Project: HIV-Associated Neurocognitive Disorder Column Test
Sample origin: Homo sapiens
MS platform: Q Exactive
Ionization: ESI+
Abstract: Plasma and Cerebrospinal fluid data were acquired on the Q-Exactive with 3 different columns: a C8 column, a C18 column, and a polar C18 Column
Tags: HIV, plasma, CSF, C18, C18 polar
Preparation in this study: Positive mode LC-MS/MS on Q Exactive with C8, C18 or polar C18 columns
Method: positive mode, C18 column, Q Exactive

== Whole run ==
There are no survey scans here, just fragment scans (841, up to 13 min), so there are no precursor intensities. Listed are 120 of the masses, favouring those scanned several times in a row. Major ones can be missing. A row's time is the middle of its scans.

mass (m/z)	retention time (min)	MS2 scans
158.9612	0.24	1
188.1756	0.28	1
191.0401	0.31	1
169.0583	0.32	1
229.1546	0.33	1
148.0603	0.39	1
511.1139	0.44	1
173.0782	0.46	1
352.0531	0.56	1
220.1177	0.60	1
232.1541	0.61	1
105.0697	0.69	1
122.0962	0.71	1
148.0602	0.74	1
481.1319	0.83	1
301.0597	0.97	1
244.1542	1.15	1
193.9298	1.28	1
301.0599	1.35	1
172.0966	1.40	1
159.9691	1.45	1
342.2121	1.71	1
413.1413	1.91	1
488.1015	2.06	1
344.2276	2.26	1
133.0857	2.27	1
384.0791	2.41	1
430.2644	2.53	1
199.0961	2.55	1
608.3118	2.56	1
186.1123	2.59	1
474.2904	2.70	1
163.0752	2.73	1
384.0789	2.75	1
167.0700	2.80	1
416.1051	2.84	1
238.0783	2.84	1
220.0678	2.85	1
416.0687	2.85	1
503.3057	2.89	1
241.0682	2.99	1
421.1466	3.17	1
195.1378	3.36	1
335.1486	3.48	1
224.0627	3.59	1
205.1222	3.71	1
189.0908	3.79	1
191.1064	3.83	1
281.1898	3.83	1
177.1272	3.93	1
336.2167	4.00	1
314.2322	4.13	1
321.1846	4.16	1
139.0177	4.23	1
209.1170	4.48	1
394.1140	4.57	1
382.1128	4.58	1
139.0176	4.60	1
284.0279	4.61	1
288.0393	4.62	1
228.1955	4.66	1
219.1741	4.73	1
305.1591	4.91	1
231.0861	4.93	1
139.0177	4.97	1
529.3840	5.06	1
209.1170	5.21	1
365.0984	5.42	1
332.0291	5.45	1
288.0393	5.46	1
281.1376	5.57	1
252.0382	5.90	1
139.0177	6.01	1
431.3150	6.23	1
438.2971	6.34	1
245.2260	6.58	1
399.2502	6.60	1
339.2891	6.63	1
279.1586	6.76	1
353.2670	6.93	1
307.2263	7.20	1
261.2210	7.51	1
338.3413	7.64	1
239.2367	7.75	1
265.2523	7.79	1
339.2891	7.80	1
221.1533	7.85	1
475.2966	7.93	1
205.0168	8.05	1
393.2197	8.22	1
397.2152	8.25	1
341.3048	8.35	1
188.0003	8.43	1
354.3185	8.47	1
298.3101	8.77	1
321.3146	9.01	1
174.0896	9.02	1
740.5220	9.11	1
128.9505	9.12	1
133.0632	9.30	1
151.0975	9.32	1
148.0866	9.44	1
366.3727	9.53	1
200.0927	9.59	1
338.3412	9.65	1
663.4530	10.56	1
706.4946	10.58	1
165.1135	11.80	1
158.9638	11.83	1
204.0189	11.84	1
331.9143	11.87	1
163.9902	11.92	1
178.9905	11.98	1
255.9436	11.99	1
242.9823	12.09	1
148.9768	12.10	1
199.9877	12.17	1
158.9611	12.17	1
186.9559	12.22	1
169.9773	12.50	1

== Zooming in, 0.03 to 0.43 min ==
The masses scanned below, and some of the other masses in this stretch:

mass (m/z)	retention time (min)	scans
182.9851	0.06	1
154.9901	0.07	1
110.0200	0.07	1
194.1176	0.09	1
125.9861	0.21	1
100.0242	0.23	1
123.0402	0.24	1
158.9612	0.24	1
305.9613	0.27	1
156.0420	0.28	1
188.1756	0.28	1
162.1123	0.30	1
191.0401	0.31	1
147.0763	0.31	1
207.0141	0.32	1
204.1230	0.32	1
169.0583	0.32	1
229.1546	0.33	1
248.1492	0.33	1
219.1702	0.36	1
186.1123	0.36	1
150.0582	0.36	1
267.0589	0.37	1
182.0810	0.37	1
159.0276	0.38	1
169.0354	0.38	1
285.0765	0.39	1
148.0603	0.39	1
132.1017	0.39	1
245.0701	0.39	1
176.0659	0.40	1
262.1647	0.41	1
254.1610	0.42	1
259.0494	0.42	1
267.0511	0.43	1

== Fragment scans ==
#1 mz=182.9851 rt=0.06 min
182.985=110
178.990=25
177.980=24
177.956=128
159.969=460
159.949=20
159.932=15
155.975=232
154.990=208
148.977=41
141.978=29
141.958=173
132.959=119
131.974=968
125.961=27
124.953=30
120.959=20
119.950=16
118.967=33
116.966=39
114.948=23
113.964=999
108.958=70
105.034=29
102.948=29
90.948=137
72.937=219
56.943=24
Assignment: Likely inorganic or metal-containing ion. (p = 0.80)

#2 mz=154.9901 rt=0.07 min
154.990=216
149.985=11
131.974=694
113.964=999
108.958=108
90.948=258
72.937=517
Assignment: Likely inorganic or metal-containing ion. (p = 0.80)

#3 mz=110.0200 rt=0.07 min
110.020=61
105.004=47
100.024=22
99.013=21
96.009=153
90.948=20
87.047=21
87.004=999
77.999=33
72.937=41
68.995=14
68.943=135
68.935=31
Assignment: Likely inorganic or metal-containing ion. (p = 0.92)

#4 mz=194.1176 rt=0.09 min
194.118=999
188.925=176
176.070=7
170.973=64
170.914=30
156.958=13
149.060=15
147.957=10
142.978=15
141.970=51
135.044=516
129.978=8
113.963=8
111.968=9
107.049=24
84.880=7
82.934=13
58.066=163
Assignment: [M]+ of C11H16NO2; best candidate, uncertain: (4-carboxyphenyl)methyl-trimethylazanium, C[N+](C)(C)Cc1ccc(C(=O)O)cc1. (p = 0.66).
Peak formulas, by exact mass:
194.118 C11H16NO2+ precursor
135.044 C8H7O2+
107.049 C7H7O+
58.066 C3H8N+
Ranked candidates for C11H16NO2 [M]+:
(4-carboxyphenyl)methyl-trimethylazanium, C[N+](C)(C)Cc1ccc(C(=O)O)cc1 66%
(3-carboxyphenyl)methyl-trimethylazanium, C[N+](C)(C)Cc1cccc(C(=O)O)c1 3%
none of these 31%

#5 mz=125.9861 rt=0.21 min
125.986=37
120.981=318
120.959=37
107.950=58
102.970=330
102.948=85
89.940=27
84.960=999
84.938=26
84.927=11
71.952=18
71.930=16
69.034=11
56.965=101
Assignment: Likely inorganic or metal-containing ion. (p = 0.80)

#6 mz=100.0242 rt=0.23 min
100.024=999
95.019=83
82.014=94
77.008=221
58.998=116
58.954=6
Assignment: Probably not a sample metabolite as such: magnesium adduct ion, MgC2H6NO2+. (p = 0.88)

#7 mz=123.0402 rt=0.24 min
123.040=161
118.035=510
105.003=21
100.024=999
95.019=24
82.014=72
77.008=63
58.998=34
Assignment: Probably not a sample metabolite as such: magnesium adduct ion, MgC4H7N2O+. (p = 0.89)

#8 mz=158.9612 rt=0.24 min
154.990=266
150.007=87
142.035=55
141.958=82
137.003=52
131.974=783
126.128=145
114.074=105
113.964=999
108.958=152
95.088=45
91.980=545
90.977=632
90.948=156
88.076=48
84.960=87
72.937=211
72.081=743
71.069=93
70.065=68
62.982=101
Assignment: Likely inorganic or metal-containing ion. A better scan would help confirm this. (p = 0.78)

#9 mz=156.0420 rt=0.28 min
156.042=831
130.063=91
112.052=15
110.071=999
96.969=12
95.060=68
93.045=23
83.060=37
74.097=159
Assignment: No confident formula. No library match.

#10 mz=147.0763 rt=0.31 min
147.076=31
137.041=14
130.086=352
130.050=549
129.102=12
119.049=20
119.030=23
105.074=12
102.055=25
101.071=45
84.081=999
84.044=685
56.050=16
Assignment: The ion is C5H11N2O3+.

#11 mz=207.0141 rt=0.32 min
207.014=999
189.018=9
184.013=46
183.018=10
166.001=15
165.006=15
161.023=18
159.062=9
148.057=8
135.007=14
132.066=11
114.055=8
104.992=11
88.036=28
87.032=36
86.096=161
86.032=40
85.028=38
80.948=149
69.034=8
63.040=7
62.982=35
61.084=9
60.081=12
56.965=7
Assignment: The ion is C5H9KN2NaO3+. This ion alone may not settle the call.

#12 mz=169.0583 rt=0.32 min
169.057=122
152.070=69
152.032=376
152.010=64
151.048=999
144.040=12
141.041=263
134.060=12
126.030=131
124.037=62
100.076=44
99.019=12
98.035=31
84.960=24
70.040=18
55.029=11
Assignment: Likely Glutamine, NC(=O)CCC(N)C(=O)O (C5H10N2O3, [M+Na]+). (p = 0.83). Likely class: Carboxylic acids and derivatives.
Peak formulas, by exact mass:
169.057 C5H10N2NaO3+ precursor
152.032 C5H7NNaO3+
151.048 C5H8N2NaO2+
124.037 C4H7NNaO2+
100.076 C5H10NO+
Ranked candidates for C5H10N2O3 [M+Na]+:
Glutamine, NC(=O)CCC(N)C(=O)O 83%
none of these 17%

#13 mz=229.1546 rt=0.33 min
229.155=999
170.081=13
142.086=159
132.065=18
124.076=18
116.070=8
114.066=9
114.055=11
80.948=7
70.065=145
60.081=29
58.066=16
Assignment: Likely Tmap, CC(C(=O)N1CCCC1C(=O)[O-])[N+](C)(C)C (C11H21N2O3, [M]+). (p = 0.70). Likely class: Carboxylic acids and derivatives.
Peak formulas, by exact mass:
229.155 C11H21N2O3+ precursor
170.081 C8H12NO3+
142.086 C7H12NO2+
132.065 C5H10NO3+
124.076 C7H10NO+
116.070 C5H10NO2+
114.055 C5H8NO2+
70.065 C4H8N+ pyrrolinium (proline/pyrrolidine immonium)
60.081 C3H10N+ protonated trimethylamine
58.066 C3H8N+
Ranked candidates for C11H20N2O3 [M]+:
Tmap, CC(C(=O)N1CCCC1C(=O)[O-])[N+](C)(C)C 70%
none of these 30%

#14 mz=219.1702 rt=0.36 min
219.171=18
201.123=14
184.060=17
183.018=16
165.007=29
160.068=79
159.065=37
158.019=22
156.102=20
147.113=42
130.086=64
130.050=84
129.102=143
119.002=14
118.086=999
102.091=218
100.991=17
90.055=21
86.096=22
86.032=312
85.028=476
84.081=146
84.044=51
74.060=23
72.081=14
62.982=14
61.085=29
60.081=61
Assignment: Best ion formula, uncertain: C10H23N2O3+. The call may need more than this one scan. (p = 0.80).
Peak formulas, by exact mass:
219.171 C10H23N2O3+ precursor
147.113 C6H15N2O2+
130.086 C6H12NO2+
129.102 C6H13N2O+
118.086 C5H12NO2+
102.091 C5H12NO+
85.028 C4H5O2+
84.081 C5H10N+
84.044 C4H6NO+
60.081 C3H10N+
Ranked candidates for C10H22N2O3 [M+H]+:
CCC(O)CNCCCCC(N)C(=O)O (in silico) 4%
6-amino-2-(4-hydroxybutylamino)hexanoic acid, NCCCCC(NCCCCO)C(=O)O 3%
6-amino-2-(2-hydroxybutylamino)hexanoic acid, CCC(O)CNC(CCCCN)C(=O)O 3%
none of these 90%

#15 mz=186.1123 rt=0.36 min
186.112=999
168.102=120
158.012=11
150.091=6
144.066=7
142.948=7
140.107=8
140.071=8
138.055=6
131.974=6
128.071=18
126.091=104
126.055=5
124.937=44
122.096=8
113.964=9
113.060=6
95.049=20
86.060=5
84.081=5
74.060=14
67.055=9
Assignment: C9H16NO3+; most likely C9H15NO3 as [M+H]+. No structure assigned. (p = 0.83).
Peak formulas, by exact mass:
186.112 C9H16NO3+ precursor
168.102 C9H14NO2+
150.091 C9H12NO+
144.066 C6H10NO3+
140.107 C8H14NO+
140.071 C7H10NO2+
138.055 C7H8NO2+
128.071 C6H10NO2+
126.091 C7H12NO+
126.055 C6H8NO2+
122.096 C8H12N+
113.060 C6H9O2+
95.049 C6H7O+
86.060 C4H8NO+
84.081 C5H10N+
74.060 C3H8NO+
67.055 C5H7+
Ranked candidates for C9H15NO3 [M+H]+:
Ecgonine, CN1C2CCC1C(C(=O)O)C(O)C2 37%
2-[(1R,5S)-3-oxa-9-azabicyclo[3.3.1]nonan-7-yl]acetic acid, O=C(O)CC1CC2COCC(C1)N2 6%
none of these 57%

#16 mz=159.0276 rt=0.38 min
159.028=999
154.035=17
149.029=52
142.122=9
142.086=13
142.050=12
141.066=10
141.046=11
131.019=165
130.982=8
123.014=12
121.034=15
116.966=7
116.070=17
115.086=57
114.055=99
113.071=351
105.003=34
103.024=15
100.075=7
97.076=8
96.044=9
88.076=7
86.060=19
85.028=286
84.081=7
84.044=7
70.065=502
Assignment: Mass differences fit C2H2O3 to 85.028. Fragments with one fitting formula: 85.028 C4H5O2+. No confident formula. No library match.

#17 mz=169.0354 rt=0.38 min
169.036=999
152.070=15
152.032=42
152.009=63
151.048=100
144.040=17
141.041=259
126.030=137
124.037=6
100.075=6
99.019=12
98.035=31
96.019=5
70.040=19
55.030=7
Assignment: Likely Uric acid, O=c1[nH]c(=O)c2[nH]c(O)nc2[nH]1 (C5H4N4O3, [M+H]+). (p = 0.87). Likely class: Imidazopyrimidines.
Peak formulas, by exact mass:
169.036 C5H5N4O3+ precursor
141.041 C4H5N4O2+
126.030 C4H4N3O2+
99.019 C3H3N2O2+
98.035 C3H4N3O+
Ranked candidates for C5H4N4O3 [M+H]+:
Uric acid, O=c1[nH]c(=O)c2[nH]c(O)nc2[nH]1 87%
2,4-dihydro-1H-pyrazolo[4,3-d]pyrimidine-3,5,7-trione, O=c1[nH]c(=O)c2[nH][nH]c(=O)c2[nH]1 4%
none of these 9%

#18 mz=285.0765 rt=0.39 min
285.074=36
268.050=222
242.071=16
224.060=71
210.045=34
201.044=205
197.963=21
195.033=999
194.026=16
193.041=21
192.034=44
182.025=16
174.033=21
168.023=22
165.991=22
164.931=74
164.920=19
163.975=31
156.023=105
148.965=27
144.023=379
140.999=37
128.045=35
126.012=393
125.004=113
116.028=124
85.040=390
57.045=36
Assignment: Best ion formula, uncertain: C9H13N6O3S+. (p = 0.63).
Peak formulas, by exact mass:
285.074 C9H13N6O3S+ precursor
268.050 C9H10N5O3S+
224.060 C8H10N5OS+
201.044 C6H9N4O2S+
195.033 C7H7N4OS+
192.034 C7H6N5S+
156.023 C5H6N3OS+
144.023 C4H6N3OS+
126.012 C4H4N3S+
125.004 C4H3N3S+•
116.028 C3H6N3S+
85.040 C3H5N2O+

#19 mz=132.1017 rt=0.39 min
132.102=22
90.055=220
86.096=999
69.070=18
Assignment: Tentatively Leucine, CC(C)CC(N)C(=O)O or a related isomer (C6H13NO2, [M+H]+). (p = 0.55). Likely class: Carboxylic acids and derivatives.
Peak formulas, by exact mass:
132.102 C6H14NO2+ precursor
90.055 C3H8NO2+
86.096 C5H12N+

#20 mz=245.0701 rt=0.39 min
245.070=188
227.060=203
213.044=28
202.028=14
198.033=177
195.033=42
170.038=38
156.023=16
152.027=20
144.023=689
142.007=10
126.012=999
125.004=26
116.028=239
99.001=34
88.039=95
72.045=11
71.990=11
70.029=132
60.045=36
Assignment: [M+H]+ of C8H12N4O3S; best candidate, uncertain: CON=C(C(=O)NCCO)c1csc(N)n1. (p = 0.56).
Peak formulas, by exact mass:
245.070 C8H13N4O3S+ precursor
227.060 C8H11N4O2S+
198.033 C7H8N3O2S+
195.033 C7H7N4OS+
144.023 C4H6N3OS+
126.012 C4H4N3S+
116.028 C3H6N3S+
88.039 C3H6NO2+
70.029 C3H4NO+
Ranked candidates for C8H12N4O3S [M+H]+:
CON=C(C(=O)NCCO)c1csc(N)n1 56%
none of these 44%

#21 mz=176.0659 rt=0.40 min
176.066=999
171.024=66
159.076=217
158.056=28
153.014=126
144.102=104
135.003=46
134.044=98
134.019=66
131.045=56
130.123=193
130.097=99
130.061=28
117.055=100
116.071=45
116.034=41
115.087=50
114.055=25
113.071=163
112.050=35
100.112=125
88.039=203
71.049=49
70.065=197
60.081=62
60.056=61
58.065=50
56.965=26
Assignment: Elutes with scan 19, and together they fit one molecule, C6H13NO2, as [M+H]+ there and [M+2Na-H]+ here. From this scan alone: Best ion formula, uncertain: C5H10N3O4+. The call may need more than this one scan.

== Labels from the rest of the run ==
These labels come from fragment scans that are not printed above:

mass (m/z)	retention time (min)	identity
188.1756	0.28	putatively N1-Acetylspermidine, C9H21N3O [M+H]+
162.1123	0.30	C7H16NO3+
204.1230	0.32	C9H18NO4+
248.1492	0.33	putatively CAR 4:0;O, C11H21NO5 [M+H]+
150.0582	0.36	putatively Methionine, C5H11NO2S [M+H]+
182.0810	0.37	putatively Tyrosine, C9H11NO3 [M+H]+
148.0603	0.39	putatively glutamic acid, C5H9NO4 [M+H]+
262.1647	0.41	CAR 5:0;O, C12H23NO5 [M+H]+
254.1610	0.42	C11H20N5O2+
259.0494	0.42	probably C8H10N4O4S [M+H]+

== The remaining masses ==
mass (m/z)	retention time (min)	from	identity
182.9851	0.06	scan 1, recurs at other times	probably an inorganic or metal-containing ion (perhaps background, or a peak's tail)
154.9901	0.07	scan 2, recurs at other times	probably an inorganic or metal-containing ion (perhaps background, or a peak's tail)
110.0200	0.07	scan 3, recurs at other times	probably an inorganic or metal-containing ion (perhaps background, or a peak's tail)
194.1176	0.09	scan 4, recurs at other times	tentatively (4-carboxyphenyl)methyl-trimethylazanium, C11H16NO2 [M]+, usually a lab contaminant (perhaps background, or a peak's tail)
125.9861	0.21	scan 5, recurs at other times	probably an inorganic or metal-containing ion (perhaps background, or a peak's tail)
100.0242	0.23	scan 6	probably a magnesium adduct ion
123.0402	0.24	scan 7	probably a magnesium adduct ion
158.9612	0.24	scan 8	probably an inorganic or metal-containing ion
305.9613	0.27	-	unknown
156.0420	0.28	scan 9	unknown
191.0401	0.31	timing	probably [M+2Na-H]+ of the molecule that gives 169.0583 (likely Glutamine)
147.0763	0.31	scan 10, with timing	probably [M+H]+ of the molecule that gives 169.0583 (likely Glutamine)
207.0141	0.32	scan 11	probably C5H9KN2NaO3+
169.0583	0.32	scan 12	likely Glutamine, C5H10N2O3 [M+Na]+
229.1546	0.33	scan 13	likely Tmap, C11H21N2O3 [M]+
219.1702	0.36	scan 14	tentatively C10H23N2O3+
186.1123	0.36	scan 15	probably C9H15NO3 [M+H]+
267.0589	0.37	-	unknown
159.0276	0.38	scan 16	unknown
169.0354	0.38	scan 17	likely Uric acid, C5H4N4O3 [M+H]+
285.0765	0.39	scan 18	tentatively C9H13N6O3S+
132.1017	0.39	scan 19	tentatively Leucine or an isomer, C6H13NO2 [M+H]+
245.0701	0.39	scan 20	tentatively CON=C(C(=O)NCCO)c1csc(N)n1, C8H12N4O3S [M+H]+
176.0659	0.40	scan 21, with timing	tentatively C5H10N3O4+, though it may just be [M+2Na-H]+ of the molecule that gives 132.1017 (tentatively Leucine or an isomer)
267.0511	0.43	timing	probably [M+Na]+ of the molecule that gives 245.0701 (tentatively CON=C(C(=O)NCCO)c1csc(N)n1)

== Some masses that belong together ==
- At 0.32 min, 3 masses probably come from one molecule, likely Glutamine (C5H10N2O3): 169.0583 [M+Na]+, 147.0763 [M+H]+ and 191.0401 [M+2Na-H]+.
- At 0.39 min, 2 masses probably come from one molecule, tentatively CON=C(C(=O)NCCO)c1csc(N)n1 (C8H12N4O3S): 245.0701 [M+H]+ and 267.0511 [M+Na]+.